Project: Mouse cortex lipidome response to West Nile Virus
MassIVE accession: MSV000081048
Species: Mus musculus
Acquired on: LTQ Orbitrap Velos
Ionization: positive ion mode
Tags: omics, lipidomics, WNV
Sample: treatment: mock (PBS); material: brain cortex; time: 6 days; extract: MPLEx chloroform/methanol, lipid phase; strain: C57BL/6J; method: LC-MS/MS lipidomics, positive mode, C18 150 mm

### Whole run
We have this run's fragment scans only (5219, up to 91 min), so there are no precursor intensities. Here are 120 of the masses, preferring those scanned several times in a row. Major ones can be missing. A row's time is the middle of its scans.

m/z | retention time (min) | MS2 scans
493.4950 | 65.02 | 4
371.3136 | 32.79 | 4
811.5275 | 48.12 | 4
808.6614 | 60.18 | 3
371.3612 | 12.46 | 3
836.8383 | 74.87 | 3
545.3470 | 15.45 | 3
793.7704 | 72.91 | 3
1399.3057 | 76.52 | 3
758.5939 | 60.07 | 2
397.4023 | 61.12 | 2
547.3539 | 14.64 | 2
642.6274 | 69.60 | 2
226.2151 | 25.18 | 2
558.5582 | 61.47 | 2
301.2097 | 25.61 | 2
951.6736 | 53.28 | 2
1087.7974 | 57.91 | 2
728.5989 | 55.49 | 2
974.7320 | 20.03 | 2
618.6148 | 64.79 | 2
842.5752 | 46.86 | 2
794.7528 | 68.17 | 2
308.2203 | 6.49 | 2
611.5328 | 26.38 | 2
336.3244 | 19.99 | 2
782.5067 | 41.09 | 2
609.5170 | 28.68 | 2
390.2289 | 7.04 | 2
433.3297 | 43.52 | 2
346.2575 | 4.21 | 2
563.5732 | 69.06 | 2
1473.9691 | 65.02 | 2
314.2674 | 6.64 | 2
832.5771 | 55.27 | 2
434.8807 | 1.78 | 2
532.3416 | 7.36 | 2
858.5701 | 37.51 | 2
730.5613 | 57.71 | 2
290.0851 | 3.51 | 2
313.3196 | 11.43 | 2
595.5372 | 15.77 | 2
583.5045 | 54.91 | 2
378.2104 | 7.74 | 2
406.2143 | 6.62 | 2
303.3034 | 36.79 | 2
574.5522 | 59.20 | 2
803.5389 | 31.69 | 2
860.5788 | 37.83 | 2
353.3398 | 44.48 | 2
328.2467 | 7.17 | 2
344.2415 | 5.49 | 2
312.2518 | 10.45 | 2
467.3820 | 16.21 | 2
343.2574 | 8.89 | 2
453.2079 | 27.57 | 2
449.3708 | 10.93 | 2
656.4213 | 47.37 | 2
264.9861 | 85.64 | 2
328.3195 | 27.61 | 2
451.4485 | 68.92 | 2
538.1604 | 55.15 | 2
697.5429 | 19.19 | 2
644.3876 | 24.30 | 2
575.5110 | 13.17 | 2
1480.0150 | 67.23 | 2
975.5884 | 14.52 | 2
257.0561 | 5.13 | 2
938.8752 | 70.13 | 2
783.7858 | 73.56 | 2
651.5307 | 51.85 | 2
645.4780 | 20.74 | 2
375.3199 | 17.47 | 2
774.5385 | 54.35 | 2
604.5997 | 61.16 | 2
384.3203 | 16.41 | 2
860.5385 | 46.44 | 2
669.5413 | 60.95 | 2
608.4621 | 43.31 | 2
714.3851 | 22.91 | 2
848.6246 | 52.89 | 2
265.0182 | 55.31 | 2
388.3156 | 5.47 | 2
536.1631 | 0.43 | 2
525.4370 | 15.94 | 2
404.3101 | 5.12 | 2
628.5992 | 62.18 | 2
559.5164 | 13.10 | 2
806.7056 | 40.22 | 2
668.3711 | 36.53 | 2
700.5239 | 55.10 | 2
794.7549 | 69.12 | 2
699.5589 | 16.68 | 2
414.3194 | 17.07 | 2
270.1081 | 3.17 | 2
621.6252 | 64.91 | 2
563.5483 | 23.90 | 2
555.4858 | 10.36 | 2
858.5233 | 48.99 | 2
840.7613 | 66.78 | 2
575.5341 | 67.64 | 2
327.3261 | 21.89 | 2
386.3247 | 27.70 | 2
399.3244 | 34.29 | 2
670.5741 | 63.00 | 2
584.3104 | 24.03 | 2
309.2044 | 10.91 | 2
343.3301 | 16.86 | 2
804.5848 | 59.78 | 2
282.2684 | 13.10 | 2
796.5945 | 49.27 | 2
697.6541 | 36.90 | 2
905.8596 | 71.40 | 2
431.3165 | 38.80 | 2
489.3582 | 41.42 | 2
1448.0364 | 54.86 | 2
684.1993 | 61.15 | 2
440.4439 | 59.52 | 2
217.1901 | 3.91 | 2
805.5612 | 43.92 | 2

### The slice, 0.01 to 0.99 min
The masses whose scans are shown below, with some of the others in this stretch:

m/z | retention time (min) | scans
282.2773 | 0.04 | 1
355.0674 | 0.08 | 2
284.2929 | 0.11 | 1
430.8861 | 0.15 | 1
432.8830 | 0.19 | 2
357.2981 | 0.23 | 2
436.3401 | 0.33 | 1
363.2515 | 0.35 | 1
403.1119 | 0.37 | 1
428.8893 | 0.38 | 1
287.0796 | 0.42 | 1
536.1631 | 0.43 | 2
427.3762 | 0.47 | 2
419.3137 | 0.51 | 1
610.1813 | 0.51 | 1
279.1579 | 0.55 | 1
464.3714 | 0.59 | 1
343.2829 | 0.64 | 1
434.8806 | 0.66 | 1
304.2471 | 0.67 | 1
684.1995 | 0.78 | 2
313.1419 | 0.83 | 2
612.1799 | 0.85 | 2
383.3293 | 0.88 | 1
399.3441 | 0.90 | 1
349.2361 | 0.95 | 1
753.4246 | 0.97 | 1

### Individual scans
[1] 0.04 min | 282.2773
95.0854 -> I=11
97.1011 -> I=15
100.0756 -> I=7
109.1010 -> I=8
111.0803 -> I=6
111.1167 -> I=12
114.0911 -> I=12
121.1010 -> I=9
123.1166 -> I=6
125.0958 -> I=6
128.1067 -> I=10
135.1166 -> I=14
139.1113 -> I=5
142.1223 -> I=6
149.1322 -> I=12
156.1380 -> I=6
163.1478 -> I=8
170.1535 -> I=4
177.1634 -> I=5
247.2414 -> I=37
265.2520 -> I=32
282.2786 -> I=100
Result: A weak lead: FA 18:1 amide, C18H35NO, [M+H]+. Confidence 0.50.
Peak formulas, by exact mass:
- 95.0854: C7H11+
- 97.1011: C7H13+
- 100.0756: C5H10NO+
- 109.1010: C8H13+
- 111.0803: C7H11O+
- 111.1167: C8H15+
- 114.0911: C6H12NO+
- 121.1010: C9H13+
- 123.1166: C9H15+
- 125.0958: C8H13O+
- 128.1067: C7H14NO+
- 135.1166: C10H15+
- 139.1113: C9H15O+
- 142.1223: C8H16NO+
- 149.1322: C11H17+
- 156.1380: C9H18NO+
- 170.1535: C10H20NO+
- 247.2414: C18H31+
- 265.2520: C18H33O+
- 282.2786: C18H36NO+ precursor

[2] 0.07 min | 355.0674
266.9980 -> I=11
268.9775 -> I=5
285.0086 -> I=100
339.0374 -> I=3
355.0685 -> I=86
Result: Likely siloxane background ion. Confidence 0.95.

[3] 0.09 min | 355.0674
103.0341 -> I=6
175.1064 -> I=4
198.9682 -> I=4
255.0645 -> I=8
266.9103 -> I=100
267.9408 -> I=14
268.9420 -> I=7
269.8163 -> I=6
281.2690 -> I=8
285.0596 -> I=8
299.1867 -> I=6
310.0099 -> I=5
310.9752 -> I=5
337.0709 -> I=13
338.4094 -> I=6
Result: Likely siloxane background ion. A better scan would help confirm this. Confidence 0.93.

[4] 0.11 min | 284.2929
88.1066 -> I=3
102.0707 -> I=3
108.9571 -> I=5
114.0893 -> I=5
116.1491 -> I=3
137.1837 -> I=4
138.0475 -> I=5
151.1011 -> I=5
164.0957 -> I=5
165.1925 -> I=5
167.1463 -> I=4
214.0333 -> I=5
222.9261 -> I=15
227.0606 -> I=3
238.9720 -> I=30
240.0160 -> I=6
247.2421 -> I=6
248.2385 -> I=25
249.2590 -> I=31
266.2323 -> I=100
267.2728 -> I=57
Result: Best ion formula, uncertain: C18H38NO+.

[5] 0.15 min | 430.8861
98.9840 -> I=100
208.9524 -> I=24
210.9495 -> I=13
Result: Likely inorganic or metal-containing ion. Confidence 0.80.

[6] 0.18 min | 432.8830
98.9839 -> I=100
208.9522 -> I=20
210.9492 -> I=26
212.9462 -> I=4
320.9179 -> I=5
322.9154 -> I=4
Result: Likely inorganic or metal-containing ion. Confidence 0.80.

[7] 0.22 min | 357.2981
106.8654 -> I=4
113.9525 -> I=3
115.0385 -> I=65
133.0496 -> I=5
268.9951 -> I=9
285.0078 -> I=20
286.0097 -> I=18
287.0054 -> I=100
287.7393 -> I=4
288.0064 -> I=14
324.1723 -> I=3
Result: C21H41O4+; most likely C21H40O4 as [M+H]+. No structure assigned.

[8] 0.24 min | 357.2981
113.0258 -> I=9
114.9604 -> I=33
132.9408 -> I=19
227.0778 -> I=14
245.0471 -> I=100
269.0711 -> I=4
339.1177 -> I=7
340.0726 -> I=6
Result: Best ion formula, uncertain: C21H41O4+. A better scan would help confirm this. Much of the strong signal is not assigned to this ion.

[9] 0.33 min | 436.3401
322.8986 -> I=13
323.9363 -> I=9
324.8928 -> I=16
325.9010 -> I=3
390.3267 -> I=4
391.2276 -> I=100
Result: Best ion formula, uncertain: C26H46NO4+. A better scan would help confirm this. Much of the strong signal is not assigned to this ion.

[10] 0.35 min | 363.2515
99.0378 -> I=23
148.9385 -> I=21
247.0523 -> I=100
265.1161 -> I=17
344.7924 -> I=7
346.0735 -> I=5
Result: Best ion formula, uncertain: C22H35O4+. A better scan would help confirm this. Much of the strong signal is not assigned to this ion.

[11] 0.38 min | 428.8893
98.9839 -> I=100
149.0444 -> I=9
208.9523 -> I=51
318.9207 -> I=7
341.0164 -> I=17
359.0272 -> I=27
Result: Likely Tris(1,3-dichloro-2-propyl) phosphate, O=P(OC(CCl)CCl)(OC(CCl)CCl)OC(CCl)CCl or a close isomer (C9H15Cl6O4P, [M+H]+). Confidence 0.77. Likely class: Organic phosphoric acids and derivatives.
Ranked candidates for C9H15Cl6O4P [M+H]+:
- Tris(1,3-dichloro-2-propyl) phosphate, O=P(OC(CCl)CCl)(OC(CCl)CCl)OC(CCl)CCl 0.40
- none of these 0.60
Peak formulas, by exact mass:
- 208.9523: C3H8Cl2O4P+

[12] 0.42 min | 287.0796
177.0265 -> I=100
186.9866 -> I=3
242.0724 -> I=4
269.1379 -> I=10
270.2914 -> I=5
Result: Best ion formula, uncertain: C10H15N4O4S+. A better scan would help confirm this. Much of the strong signal is not assigned to this ion.

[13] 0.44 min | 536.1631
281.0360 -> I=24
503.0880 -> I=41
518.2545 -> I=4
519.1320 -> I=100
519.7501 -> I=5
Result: Likely siloxane background ion. A better scan would help confirm this. Confidence 0.93.

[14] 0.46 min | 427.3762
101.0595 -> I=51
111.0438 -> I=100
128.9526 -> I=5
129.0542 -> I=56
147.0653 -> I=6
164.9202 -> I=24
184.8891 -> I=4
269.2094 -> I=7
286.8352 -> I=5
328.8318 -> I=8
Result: C26H51O4+; most likely C26H50O4 as [M+H]+. No structure assigned. Confidence 0.97. Likely class: Fatty Acyls.
Ranked candidates for C26H50O4 [M+H]+:
- bis(8-methylnonyl) hexanedioate, CC(C)CCCCCCCOC(=O)CCCCC(=O)OCCCCCCCC(C)C 0.21
- didecyl hexanedioate, CCCCCCCCCCOC(=O)CCCCC(=O)OCCCCCCCCCC 0.08
- bis(5-methyl-2-propan-2-ylhexyl) hexanedioate, CC(C)CCC(COC(=O)CCCCC(=O)OCC(CCC(C)C)C(C)C)C(C)C 0.03
- none of these 0.68
Peak formulas, by exact mass:
- 101.0595: C5H9O2+
- 111.0438: C6H7O2+
- 129.0542: C6H9O3+
- 147.0653: C6H11O4+
- 269.2094: C16H29O3+

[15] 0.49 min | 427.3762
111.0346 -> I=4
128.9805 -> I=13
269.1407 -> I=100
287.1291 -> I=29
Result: Composition C26H51O4+; not identified further. A better scan would help confirm this. Much of the strong signal is not assigned to this ion.

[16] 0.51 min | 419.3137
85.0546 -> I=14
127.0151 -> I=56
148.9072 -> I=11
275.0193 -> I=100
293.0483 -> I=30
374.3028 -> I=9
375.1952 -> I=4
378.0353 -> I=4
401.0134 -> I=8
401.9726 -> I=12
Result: Best ion formula, uncertain: C26H43O4+. A better scan would help confirm this. Much of the strong signal is not assigned to this ion.

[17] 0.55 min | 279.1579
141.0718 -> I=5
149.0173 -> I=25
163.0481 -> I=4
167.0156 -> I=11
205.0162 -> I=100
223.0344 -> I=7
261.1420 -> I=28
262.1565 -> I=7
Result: Composition C16H23O4+; not identified further. A better scan would help confirm this. Much of the strong signal is not assigned to this ion.

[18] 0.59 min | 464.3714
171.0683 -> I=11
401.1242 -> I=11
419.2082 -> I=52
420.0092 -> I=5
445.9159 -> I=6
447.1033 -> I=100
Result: Composition C28H50NO4+; not identified further. A better scan would help confirm this. Much of the strong signal is not assigned to this ion.

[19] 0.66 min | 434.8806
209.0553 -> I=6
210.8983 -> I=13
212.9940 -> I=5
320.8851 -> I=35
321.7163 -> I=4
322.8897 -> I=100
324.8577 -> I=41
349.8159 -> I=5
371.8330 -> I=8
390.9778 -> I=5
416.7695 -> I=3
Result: Likely inorganic or metal-containing ion. Confidence 0.65.

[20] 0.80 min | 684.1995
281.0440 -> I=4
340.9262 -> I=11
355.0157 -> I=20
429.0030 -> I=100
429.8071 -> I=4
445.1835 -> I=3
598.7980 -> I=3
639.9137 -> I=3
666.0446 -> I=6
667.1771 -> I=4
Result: Likely siloxane background ion. A better scan would help confirm this. Confidence 0.93.

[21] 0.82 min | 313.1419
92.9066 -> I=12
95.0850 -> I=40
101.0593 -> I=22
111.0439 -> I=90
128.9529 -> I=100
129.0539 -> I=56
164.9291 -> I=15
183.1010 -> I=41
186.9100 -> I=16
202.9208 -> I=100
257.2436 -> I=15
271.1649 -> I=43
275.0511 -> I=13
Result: Best ion formula, uncertain: C19H21O4+. A better scan would help confirm this.

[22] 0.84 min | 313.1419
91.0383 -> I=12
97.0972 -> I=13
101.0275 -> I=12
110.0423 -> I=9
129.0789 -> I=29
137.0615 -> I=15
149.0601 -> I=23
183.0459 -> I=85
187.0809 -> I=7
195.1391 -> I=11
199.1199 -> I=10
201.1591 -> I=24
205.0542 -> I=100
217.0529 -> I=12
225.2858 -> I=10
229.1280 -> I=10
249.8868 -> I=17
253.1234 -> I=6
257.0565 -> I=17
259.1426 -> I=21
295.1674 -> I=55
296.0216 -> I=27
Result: Best ion formula, uncertain: C19H21O4+. A better scan would help confirm this.

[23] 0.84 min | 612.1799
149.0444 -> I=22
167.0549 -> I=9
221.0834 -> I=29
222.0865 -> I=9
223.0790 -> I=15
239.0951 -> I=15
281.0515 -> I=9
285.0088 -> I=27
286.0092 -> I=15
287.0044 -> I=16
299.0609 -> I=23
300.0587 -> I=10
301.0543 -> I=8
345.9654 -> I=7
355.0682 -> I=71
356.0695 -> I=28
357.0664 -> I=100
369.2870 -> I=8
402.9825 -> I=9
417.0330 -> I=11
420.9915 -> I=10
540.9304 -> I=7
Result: Likely siloxane background ion. A better scan would help confirm this. Confidence 0.93.

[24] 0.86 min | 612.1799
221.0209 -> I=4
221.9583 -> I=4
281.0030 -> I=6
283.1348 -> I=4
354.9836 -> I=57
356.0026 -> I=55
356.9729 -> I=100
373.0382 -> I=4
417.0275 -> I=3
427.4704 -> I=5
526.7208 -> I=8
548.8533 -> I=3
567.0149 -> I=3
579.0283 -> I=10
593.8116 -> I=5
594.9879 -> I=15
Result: Likely siloxane background ion. A better scan would help confirm this. Confidence 0.93.

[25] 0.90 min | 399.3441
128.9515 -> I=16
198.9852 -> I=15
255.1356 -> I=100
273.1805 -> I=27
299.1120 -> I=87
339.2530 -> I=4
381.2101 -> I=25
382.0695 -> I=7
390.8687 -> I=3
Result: Composition C24H47O4+; not identified further. A better scan would help confirm this. Much of the strong signal is not assigned to this ion.

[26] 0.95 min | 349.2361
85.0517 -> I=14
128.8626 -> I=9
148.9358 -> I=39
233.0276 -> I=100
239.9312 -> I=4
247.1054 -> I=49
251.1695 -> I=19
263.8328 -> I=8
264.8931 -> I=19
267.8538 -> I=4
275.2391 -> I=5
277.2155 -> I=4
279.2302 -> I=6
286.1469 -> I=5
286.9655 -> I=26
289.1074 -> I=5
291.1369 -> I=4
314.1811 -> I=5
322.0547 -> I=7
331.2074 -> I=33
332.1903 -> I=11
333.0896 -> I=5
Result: Best ion formula, uncertain: C21H33O4+. A better scan would help confirm this. Much of the strong signal is not assigned to this ion.

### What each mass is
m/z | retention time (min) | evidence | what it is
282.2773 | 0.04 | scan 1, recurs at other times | tentatively FA 18:1 amide, C18H35NO [M+H]+, usually a lab contaminant (perhaps background, or a peak's tail)
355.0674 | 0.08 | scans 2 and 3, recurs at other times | probably a siloxane background ion (perhaps background, or a peak's tail)
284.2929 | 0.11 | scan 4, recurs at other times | tentatively C18H38NO+ (perhaps background, or a peak's tail)
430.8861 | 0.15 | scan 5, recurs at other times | probably an inorganic or metal-containing ion (perhaps background, or a peak's tail)
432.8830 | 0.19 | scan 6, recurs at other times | probably an inorganic or metal-containing ion (perhaps background, or a peak's tail)
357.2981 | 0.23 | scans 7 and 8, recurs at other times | probably C21H40O4 [M+H]+ (perhaps background, or a peak's tail)
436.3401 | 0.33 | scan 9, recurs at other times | tentatively C26H46NO4+ (the spectrum may be mixed) (perhaps background, or a peak's tail)
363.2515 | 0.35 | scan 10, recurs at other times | tentatively C22H35O4+ (the spectrum may be mixed) (perhaps background, or a peak's tail)
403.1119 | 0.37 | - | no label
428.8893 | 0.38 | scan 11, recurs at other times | likely Tris(1,3-dichloro-2-propyl) phosphate or an isomer, C9H15Cl6O4P [M+H]+, usually a lab contaminant (perhaps background, or a peak's tail)
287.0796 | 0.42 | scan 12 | tentatively C10H15N4O4S+ (the spectrum may be mixed)
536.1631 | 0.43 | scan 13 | probably a siloxane background ion
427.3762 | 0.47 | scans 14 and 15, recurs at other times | probably C26H50O4 [M+H]+ (perhaps background, or a peak's tail)
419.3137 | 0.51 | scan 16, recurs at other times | tentatively C26H43O4+ (the spectrum may be mixed) (perhaps background, or a peak's tail)
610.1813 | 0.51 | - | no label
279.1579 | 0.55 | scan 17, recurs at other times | probably C16H23O4+ (the spectrum may be mixed) (perhaps background, or a peak's tail)
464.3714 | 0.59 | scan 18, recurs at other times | probably C28H50NO4+ (the spectrum may be mixed) (perhaps background, or a peak's tail)
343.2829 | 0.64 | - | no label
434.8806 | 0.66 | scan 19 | probably an inorganic or metal-containing ion
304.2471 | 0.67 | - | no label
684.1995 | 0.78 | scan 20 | probably a siloxane background ion
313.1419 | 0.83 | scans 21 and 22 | tentatively C19H21O4+
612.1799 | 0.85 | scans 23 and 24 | probably a siloxane background ion
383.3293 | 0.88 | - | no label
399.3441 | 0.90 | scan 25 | probably C24H47O4+ (the spectrum may be mixed)
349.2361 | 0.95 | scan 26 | tentatively C21H33O4+ (the spectrum may be mixed)
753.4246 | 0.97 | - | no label